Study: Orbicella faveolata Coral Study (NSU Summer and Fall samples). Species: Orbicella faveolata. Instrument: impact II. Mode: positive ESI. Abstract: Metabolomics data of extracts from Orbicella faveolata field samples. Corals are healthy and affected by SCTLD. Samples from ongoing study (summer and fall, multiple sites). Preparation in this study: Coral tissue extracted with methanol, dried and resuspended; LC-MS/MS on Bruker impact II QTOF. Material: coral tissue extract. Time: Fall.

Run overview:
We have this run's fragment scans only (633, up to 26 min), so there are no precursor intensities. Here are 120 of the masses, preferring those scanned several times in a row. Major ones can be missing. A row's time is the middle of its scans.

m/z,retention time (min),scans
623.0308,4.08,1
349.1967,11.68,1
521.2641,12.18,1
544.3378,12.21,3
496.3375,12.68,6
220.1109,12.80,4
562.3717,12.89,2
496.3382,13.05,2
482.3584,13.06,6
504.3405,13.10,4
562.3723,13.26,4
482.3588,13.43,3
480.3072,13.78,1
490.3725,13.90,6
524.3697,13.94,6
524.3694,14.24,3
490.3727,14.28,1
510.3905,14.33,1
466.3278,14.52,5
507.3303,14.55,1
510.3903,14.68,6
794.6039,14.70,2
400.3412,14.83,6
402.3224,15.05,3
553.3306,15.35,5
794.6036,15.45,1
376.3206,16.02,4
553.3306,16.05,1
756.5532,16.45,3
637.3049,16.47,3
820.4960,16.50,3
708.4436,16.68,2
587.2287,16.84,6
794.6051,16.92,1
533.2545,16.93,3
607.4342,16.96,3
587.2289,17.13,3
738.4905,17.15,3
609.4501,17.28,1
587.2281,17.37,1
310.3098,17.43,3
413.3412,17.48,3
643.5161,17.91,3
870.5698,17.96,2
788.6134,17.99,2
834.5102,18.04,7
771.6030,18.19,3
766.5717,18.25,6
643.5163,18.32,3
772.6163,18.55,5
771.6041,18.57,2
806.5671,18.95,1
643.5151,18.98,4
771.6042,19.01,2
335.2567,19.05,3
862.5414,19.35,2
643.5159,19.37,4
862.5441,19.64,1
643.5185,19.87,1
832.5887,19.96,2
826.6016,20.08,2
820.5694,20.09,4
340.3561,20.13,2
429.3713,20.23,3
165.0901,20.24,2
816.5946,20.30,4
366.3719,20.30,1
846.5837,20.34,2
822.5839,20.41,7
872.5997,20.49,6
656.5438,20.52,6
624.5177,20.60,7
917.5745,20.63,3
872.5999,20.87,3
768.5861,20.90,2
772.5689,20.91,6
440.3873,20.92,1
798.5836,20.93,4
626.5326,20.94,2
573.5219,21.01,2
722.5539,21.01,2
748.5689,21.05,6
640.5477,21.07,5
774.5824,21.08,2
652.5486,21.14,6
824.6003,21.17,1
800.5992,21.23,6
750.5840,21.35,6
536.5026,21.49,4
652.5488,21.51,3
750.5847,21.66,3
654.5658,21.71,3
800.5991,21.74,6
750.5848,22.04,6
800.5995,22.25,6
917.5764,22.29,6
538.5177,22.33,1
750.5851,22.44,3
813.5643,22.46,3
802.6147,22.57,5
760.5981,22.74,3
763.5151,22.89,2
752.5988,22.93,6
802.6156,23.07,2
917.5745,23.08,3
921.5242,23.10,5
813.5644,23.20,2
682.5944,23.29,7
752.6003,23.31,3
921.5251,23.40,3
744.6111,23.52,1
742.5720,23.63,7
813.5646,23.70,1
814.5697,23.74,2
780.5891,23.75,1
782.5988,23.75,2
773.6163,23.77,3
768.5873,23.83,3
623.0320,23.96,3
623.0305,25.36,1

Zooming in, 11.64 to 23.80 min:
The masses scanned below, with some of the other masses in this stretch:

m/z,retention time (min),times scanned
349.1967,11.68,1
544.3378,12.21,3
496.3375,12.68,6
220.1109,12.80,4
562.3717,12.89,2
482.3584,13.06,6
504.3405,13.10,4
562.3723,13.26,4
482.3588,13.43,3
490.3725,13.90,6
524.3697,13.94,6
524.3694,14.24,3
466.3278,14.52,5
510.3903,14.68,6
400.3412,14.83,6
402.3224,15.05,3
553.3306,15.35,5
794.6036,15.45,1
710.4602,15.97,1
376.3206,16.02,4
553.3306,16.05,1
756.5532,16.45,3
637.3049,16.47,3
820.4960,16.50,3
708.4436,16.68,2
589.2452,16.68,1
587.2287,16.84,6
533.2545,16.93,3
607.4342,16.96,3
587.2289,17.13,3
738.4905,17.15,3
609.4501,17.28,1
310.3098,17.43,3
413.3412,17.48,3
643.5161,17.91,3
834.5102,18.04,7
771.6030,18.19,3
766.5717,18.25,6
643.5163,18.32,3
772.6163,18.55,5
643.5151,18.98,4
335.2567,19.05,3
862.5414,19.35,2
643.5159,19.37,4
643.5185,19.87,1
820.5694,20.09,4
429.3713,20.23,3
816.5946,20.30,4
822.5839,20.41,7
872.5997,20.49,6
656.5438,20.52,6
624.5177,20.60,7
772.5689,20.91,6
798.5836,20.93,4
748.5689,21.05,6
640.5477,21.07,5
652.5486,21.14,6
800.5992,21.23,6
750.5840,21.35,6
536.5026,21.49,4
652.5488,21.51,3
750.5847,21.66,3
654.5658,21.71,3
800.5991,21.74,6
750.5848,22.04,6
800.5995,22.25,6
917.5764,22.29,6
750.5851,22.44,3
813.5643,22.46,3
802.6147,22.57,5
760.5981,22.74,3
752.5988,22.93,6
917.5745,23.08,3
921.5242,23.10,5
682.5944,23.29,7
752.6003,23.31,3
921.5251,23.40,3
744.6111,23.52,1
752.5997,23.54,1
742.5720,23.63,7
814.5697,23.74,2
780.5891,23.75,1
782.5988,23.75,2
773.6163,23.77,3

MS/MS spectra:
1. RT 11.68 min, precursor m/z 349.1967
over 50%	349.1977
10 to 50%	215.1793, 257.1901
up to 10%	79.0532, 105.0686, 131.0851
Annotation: Best ion formula, uncertain: C18H30NaO5+. This scan alone may not settle the call. Confidence 0.71.

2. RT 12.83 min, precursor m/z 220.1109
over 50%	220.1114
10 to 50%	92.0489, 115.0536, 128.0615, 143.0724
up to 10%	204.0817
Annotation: Fragment formulas: 115.0536 C9H7+, 92.0489 C6H6N+. Likely N-phenyl-2H-naphthalen-1-imine, C1=Cc2ccccc2C(=Nc2ccccc2)C1 (C16H13N, [M+H]+). Confidence 0.72. Likely class: Naphthalenes.
Ranked candidates for C16H13N [M+H]+: N-phenyl-2H-naphthalen-1-imine, C1=Cc2ccccc2C(=Nc2ccccc2)C1, p=72% | N-phenyl-1H-naphthalen-2-imine, C1=Cc2ccccc2CC1=Nc1ccccc1, p=6% | not listed, p=22%

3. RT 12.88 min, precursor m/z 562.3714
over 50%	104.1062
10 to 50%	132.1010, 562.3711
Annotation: Assigned product ions: 132.1010 C6H14NO2+, 104.1062 C5H14NO+. Tentatively LDGCC 22:6, CCC=CCC=CCC=CCC=CCC=CCC=CCCC(=O)OCC(O)COC(OCC[N+](C)(C)C)C(=O)[O-] or a related isomer (C32H51NO7, [M+H]+). Confidence 0.67.

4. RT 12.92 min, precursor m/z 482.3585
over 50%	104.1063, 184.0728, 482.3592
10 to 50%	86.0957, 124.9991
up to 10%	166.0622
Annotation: Fragments: 166.0622 C5H13NO3P+, 124.9991 C2H6O4P+, 104.1063 C5H14NO+, 86.0957 C5H12N+. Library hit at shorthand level: LPC O-16:0 | C24H52NO6P | [M+H]+.

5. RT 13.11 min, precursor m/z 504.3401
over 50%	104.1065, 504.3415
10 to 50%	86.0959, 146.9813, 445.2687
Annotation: Elutes with scan 4, and together they fit one molecule, C24H52NO6P, as [M+H]+ there and [M+Na]+ here. Fragment formulas: 445.2687 C21H43NaO6P+, 104.1065 C5H14NO+, 86.0959 C5H12N+. A weak lead: LPC O-16:0, C24H52NO6P, [M+Na]+. Confidence 0.64.

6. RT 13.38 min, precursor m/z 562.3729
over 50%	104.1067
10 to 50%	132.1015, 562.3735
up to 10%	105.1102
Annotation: Assigned ions: 132.1015 C6H14NO2+, 104.1067 C5H14NO+. Tentatively LDGCC 22:6, CCC=CCC=CCC=CCC=CCC=CCC=CCCC(=O)OCC(O)COC(OCC[N+](C)(C)C)C(=O)[O-] or a related isomer (C32H51NO7, [M+H]+). Confidence 0.66.

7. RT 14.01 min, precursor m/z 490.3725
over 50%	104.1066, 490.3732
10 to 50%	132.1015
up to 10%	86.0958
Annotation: Fragments: 132.1015 C6H14NO2+, 104.1066 C5H14NO+, 86.0958 C5H12N+. [M+H]+ of C26H51NO7; probably LDGCC 16:0, CCCCCCCCCCCCCCCC(=O)OCC(O)COC(OCC[N+](C)(C)C)C(=O)[O-] or a near isomer. Confidence 0.84.

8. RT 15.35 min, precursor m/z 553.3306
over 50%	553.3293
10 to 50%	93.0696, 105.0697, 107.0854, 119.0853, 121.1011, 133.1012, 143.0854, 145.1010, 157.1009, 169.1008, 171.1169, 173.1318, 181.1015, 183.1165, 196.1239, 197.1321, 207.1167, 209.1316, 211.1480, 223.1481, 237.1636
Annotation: Candidate ion formulas, none certain: C37H45O4+ 0.56. If right, neutral C37H44O4, [M+H]+. If C37H45O4+: assigned product ions: 211.1480 C16H19+, 121.1011 C9H13+.

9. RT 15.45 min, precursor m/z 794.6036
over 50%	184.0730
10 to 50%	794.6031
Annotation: C46H85NO7P+; most likely C46H84NO7P as [M+H]+. No structure assigned. Confidence 0.93. Likely class: Glycerophospholipids.

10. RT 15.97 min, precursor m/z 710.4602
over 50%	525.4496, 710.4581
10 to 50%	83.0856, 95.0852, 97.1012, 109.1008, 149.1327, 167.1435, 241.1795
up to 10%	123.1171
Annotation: Fragments: 525.4496 C32H61O5+, 149.1327 C11H17+, 95.0852 C7H11+. Best ion formula, uncertain: C35H69NO11P+. Confidence 0.65.

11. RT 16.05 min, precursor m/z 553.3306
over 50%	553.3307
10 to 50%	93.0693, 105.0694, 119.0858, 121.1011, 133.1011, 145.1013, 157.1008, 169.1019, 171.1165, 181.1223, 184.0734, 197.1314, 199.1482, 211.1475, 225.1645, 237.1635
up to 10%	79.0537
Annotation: Fragments with one fitting formula: 145.1013 C11H13+, 133.1011 C10H13+, 121.1011 C9H13+, 119.0858 C9H11+, 105.0694 C8H9+.

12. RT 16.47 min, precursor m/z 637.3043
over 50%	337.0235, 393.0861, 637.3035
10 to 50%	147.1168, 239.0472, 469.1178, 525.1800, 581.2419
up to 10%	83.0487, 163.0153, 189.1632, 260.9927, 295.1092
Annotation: Precursor loses C4H8 to 581.2419. Fragment formulas: 581.2419 C29H43O8P2+, 525.1800 C25H35O8P2+, 469.1178 C21H27O8P2+, 393.0861 C15H23O8P2+, 147.1168 C11H15+, 83.0487 C5H7O+. Tentatively CC(C)(C)c1ccc(OP2(=O)OCC3(CO2)COP(=O)(Oc2ccc(C(C)(C)C)cc2C(C)(C)C)OC3)c(C(C)(C)C)c1 (C33H50O8P2, [M+H]+). Confidence 0.63.
Ranked candidates for C33H50O8P2 [M+H]+: CC(C)(C)c1ccc(OP2(=O)OCC3(CO2)COP(=O)(Oc2ccc(C(C)(C)C)cc2C(C)(C)C)OC3)c(C(C)(C)C)c1, p=63% | not listed, p=37%

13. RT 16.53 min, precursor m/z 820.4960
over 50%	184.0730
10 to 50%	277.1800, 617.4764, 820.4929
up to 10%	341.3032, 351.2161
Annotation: Assigned ions: 617.4764 C38H65O6+, 341.3032 C21H41O3+, 277.1800 C17H25O3+. Best ion formula, uncertain: C41H75NO13P+. Confidence 0.60.

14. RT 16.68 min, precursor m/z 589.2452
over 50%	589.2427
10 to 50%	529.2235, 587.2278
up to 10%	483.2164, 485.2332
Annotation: Precursor loses C2H4O2 to 529.2235. Best ion formula, uncertain: C35H33N4O5+. Confidence 0.50.
Ranked candidates for C35H32N4O5 [M+H]+: C=Cc1c(C)c2cc3nc(c4c5[nH]c(cc6nc(cc1[nH]2)C(C)=C6CC)c(C)c5C(=O)C4C(=O)OC)C(C=CC(=O)O)=C3C, p=43% | not listed, p=57%

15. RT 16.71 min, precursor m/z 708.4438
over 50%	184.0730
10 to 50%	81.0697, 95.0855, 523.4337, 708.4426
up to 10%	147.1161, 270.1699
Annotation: Assigned product ions: 523.4337 C32H59O5+, 270.1699 C14H24NO4+, 95.0855 C7H11+, 81.0697 C6H9+. A weak lead: PS 29:1;O, C35H66NO11P, [M+H]+. Confidence 0.88.

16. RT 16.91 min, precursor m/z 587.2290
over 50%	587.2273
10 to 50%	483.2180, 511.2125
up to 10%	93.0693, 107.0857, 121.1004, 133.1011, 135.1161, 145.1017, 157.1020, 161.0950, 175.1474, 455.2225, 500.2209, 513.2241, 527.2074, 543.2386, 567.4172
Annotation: Precursor loses CO2 to 543.2386, C2H4O2 to 527.2074. Fragments with one fitting formula: 135.1161 C10H15+, 133.1011 C10H13+, 121.1004 C9H13+, 107.0857 C8H11+, 93.0693 C7H9+.

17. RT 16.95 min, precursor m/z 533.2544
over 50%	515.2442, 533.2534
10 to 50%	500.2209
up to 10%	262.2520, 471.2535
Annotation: Precursor loses H2O to 515.2442. Fragments: 515.2442 C33H31N4O2+, 471.2535 C32H31N4+. C33H33N4O3+; most likely C33H32N4O3 as [M+H]+. No structure assigned. Confidence 0.79. Likely class: Tetrapyrroles and derivatives.

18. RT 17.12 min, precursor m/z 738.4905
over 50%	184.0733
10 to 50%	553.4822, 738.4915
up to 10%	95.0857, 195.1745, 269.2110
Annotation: Candidate ion formulas, none certain: C37H73NO11P+ 0.19.

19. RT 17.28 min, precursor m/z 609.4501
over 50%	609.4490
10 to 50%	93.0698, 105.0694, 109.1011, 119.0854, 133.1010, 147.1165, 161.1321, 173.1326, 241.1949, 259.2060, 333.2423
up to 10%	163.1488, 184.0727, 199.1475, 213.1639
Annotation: Fragment formulas: 333.2423 C21H33O3+, 259.2060 C18H27O+, 161.1321 C12H17+, 133.1010 C10H13+. Best ion formula, uncertain: C39H61O5+.

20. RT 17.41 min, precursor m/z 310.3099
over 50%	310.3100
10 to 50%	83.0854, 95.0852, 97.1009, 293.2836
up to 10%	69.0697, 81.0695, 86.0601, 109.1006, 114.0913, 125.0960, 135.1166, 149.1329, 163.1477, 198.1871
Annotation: Precursor loses NH3 to 293.2836. A weak lead: FA 20:1 amide, C20H39NO, [M+H]+. Confidence 0.50.

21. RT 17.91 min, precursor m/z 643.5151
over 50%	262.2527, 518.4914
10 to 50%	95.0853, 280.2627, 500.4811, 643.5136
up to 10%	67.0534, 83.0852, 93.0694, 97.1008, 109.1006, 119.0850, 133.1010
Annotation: Fragment formulas: 518.4914 C34H64NO2+, 500.4811 C34H62NO+, 280.2627 C18H34NO+, 262.2527 C18H32N+, 95.0853 C7H11+, 83.0852 C6H11+. C36H72N2O5P+; most likely C36H71N2O5P as [M+H]+. No structure assigned. Confidence 0.72.
Ranked candidates for C36H71N2O5P [M+H]+: CCCCCCCCCC=CCCC=CC(O)C(COP(=O)(O)CCN)NC(=O)CCCCCCCCCCCCCCC, p=57% | not listed, p=43%

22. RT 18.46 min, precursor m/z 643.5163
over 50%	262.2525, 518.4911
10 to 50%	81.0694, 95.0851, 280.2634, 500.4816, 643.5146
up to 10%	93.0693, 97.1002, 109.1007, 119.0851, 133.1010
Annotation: Fragments: 518.4911 C34H64NO2+, 262.2525 C18H32N+. C36H72N2O5P+; most likely C36H71N2O5P as [M+H]+. No structure assigned. Confidence 0.73.
Ranked candidates for C36H71N2O5P [M+H]+: CCCCCCCCCC=CCCC=CC(O)C(COP(=O)(O)CCN)NC(=O)CCCCCCCCCCCCCCC, p=57% | not listed, p=43%

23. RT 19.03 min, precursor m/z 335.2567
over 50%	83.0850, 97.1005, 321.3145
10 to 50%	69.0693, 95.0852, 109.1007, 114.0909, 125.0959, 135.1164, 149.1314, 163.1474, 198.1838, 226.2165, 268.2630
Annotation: Fragments with one fitting formula: 109.1007 C8H13+, 97.1005 C7H13+, 95.0852 C7H11+, 83.0850 C6H11+, 69.0693 C5H9+.

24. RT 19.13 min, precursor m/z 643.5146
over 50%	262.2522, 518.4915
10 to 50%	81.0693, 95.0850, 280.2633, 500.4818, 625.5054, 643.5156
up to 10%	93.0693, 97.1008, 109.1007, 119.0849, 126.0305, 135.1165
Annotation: Assigned ions: 625.5054 C36H70N2O4P+, 518.4915 C34H64NO2+, 500.4818 C34H62NO+, 280.2633 C18H34NO+, 262.2522 C18H32N+, 81.0693 C6H9+. C36H72N2O5P+; most likely C36H71N2O5P as [M+H]+. No structure assigned. Confidence 0.73.
Ranked candidates for C36H71N2O5P [M+H]+: CCCCCCCCCC=CCCC=CC(O)C(COP(=O)(O)CCN)NC(=O)CCCCCCCCCCCCCCC, p=57% | not listed, p=43%

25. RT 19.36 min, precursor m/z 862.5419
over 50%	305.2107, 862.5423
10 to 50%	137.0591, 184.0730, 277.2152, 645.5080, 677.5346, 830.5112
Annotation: Precursor loses CH4O to 830.5112. Peaks explained: 305.2107 C19H29O3+, 137.0591 C8H9O2+. Best ion formula, uncertain: C44H81NO13P+. Confidence 0.52.
Ranked candidates for C44H80NO13P [M+H]+: CCCCCCCCCCCCCCCCCC(=O)OCC(COP(=O)(O)OCC(N)C(=O)O)OC(=O)CCCCCCC1C(O)CC(=O)C1C=CC(O)CCCCC, p=7% | CCCCCCCCCCCCCCCCCC(=O)OC(COC(=O)CCCCCCC1C(=O)CC(O)C1C=CC(O)CCCCC)COP(=O)(O)OCC(N)C(=O)O, p=5% | not listed, p=88%

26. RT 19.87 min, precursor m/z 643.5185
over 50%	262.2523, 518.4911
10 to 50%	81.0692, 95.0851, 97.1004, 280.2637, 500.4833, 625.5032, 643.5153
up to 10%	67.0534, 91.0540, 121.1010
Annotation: Peaks explained: 518.4911 C34H64NO2+, 262.2523 C18H32N+. C36H72N2O5P+; most likely C36H71N2O5P as [M+H]+. No structure assigned. Confidence 0.73.
Ranked candidates for C36H71N2O5P [M+H]+: CCCCCCCCCC=CCCC=CC(O)C(COP(=O)(O)CCN)NC(=O)CCCCCCCCCCCCCCC, p=57% | not listed, p=43%

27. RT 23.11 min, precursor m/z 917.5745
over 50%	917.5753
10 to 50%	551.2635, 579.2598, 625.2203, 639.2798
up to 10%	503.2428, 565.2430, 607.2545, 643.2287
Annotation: Tentatively C=Cc1c(C)c2cc3nc(c4c5nc(cc6[nH]c(cc1[nH]2)c(C)c6CC)C(C)=C5C(=O)OC4(OC)C(=O)OC)C(CCC(=O)OCC=C(C)CCCC(C)CCCC(C)CCCC(C)C)C3C or a related isomer (C56H76N4O7, [M+H]+). This scan alone may not settle the call. Confidence 0.59.

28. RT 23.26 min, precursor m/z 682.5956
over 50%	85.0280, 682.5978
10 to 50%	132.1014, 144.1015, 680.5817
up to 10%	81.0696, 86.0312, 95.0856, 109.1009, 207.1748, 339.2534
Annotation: Fragments with one fitting formula: 109.1009 C8H13+, 95.0856 C7H11+, 85.0280 C4H5O2+. Candidate ion formulas, none certain: C41H80NO6+ 0.85.

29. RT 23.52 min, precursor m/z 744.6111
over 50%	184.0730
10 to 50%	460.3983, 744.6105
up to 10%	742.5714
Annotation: Candidate ion formulas, none certain: C46H82NO6+ 0.32.

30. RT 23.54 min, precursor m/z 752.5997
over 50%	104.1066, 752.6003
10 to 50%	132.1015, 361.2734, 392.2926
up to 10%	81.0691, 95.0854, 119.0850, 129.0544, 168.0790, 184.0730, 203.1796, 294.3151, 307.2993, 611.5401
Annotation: Best ion formula, uncertain: C44H82NO8+.

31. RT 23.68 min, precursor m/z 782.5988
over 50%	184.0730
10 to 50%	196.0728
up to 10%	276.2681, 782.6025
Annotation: Best ion formula, uncertain: C45H85NO7P+. Confidence 0.85.

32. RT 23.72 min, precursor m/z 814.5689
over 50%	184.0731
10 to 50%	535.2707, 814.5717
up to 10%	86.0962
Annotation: Probably PC O-40:8;O, C48H82NO8P, as [M+H-H2O]+. This scan alone may not settle the call. Confidence 0.73.

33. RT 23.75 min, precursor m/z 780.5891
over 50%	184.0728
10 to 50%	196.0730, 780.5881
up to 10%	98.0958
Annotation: Peaks explained: 196.0730 C6H15NO4P+, 98.0958 C6H12N+. Best ion formula, uncertain: C45H83NO7P+.

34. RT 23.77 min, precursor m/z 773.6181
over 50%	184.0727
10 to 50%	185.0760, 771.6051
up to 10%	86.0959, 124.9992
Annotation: Assigned product ions: 124.9992 C2H6O4P+, 86.0959 C5H12N+. Probably SM 38:2;O3, C43H85N2O7P, as [M+H]+. Confidence 0.86.

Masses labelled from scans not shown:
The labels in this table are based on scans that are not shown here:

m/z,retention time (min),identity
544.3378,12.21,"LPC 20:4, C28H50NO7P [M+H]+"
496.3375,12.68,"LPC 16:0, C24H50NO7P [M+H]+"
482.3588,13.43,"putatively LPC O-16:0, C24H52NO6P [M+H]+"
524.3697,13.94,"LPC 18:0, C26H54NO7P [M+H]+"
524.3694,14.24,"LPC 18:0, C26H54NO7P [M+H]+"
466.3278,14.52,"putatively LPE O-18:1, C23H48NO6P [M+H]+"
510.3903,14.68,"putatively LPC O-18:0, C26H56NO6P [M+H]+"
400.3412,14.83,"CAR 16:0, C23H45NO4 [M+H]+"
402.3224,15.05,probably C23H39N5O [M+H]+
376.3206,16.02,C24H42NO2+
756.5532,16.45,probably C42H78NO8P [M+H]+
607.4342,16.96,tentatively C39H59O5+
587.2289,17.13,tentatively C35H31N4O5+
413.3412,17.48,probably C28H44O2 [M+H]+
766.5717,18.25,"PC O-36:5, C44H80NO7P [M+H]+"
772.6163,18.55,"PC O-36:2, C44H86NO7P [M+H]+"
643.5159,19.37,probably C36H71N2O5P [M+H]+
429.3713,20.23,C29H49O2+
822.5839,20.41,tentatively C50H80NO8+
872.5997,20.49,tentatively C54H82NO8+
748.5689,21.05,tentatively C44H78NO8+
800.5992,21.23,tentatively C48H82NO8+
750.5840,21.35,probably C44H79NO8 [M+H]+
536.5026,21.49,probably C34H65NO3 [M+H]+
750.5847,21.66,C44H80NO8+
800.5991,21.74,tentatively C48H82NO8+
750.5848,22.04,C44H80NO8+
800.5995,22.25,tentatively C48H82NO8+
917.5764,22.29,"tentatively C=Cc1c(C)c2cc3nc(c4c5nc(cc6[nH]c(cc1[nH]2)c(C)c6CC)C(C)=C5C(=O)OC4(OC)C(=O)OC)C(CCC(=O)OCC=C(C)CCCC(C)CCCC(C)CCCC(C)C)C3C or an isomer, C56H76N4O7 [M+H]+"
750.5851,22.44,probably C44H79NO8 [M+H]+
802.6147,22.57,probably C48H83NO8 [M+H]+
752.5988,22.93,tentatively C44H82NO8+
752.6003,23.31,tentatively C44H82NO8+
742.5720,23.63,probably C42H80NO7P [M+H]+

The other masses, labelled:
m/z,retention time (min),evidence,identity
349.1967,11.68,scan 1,tentatively C18H30NaO5+
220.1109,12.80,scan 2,"likely N-phenyl-2H-naphthalen-1-imine, C16H13N [M+H]+"
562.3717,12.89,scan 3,"tentatively LDGCC 22:6 or an isomer, C32H51NO7 [M+H]+"
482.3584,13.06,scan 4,"putatively LPC O-16:0, C24H52NO6P [M+H]+"
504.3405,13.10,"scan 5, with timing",probably [M+Na]+ of the molecule that gives 482.3584 (putatively LPC O-16:0)
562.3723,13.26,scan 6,"tentatively LDGCC 22:6 or an isomer, C32H51NO7 [M+H]+"
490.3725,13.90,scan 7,"likely LDGCC 16:0 or an isomer, C26H51NO7 [M+H]+"
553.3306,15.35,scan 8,unknown
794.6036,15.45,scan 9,probably C46H84NO7P [M+H]+
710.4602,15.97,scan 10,tentatively C35H69NO11P+
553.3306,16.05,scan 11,unknown
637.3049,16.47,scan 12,"tentatively CC(C)(C)c1ccc(OP2(=O)OCC3(CO2)COP(=O)(Oc2ccc(C(C)(C)C)cc2C(C)(C)C)OC3)c(C(C)(C)C)c1, C33H50O8P2 [M+H]+, usually a lab contaminant"
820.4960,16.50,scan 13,tentatively C41H75NO13P+
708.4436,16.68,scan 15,"tentatively PS 29:1;O, C35H66NO11P [M+H]+"
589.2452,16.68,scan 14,tentatively C35H33N4O5+
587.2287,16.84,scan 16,unknown
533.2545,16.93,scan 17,probably C33H32N4O3 [M+H]+
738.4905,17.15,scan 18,unknown
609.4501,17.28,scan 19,tentatively C39H61O5+
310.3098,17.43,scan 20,"tentatively FA 20:1 amide, C20H39NO [M+H]+"
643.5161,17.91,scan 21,probably C36H71N2O5P [M+H]+
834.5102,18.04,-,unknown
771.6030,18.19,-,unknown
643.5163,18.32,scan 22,probably C36H71N2O5P [M+H]+
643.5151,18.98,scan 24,probably C36H71N2O5P [M+H]+
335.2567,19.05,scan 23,unknown
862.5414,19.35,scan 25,tentatively C44H81NO13P+
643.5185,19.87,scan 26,probably C36H71N2O5P [M+H]+
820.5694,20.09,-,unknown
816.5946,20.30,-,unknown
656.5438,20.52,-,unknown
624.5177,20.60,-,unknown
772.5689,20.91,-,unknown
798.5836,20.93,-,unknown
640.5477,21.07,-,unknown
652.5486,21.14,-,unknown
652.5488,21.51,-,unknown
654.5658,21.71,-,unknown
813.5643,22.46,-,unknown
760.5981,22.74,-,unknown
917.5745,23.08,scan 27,"tentatively C=Cc1c(C)c2cc3nc(c4c5nc(cc6[nH]c(cc1[nH]2)c(C)c6CC)C(C)=C5C(=O)OC4(OC)C(=O)OC)C(CCC(=O)OCC=C(C)CCCC(C)CCCC(C)CCCC(C)C)C3C or an isomer, C56H76N4O7 [M+H]+"
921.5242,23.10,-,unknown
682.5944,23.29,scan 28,unknown
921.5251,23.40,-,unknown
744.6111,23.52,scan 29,unknown
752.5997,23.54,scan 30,tentatively C44H82NO8+
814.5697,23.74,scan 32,"likely PC O-40:8;O, C48H82NO8P [M+H-H2O]+"
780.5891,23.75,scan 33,tentatively C45H83NO7P+
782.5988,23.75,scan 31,tentatively C45H85NO7P+
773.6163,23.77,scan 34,"likely SM 38:2;O3, C43H85N2O7P [M+H]+"

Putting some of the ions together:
- At 13.06 min, 2 masses probably come from one molecule, putatively LPC O-16:0 (C24H52NO6P): 482.3584 [M+H]+ and 504.3405 [M+Na]+.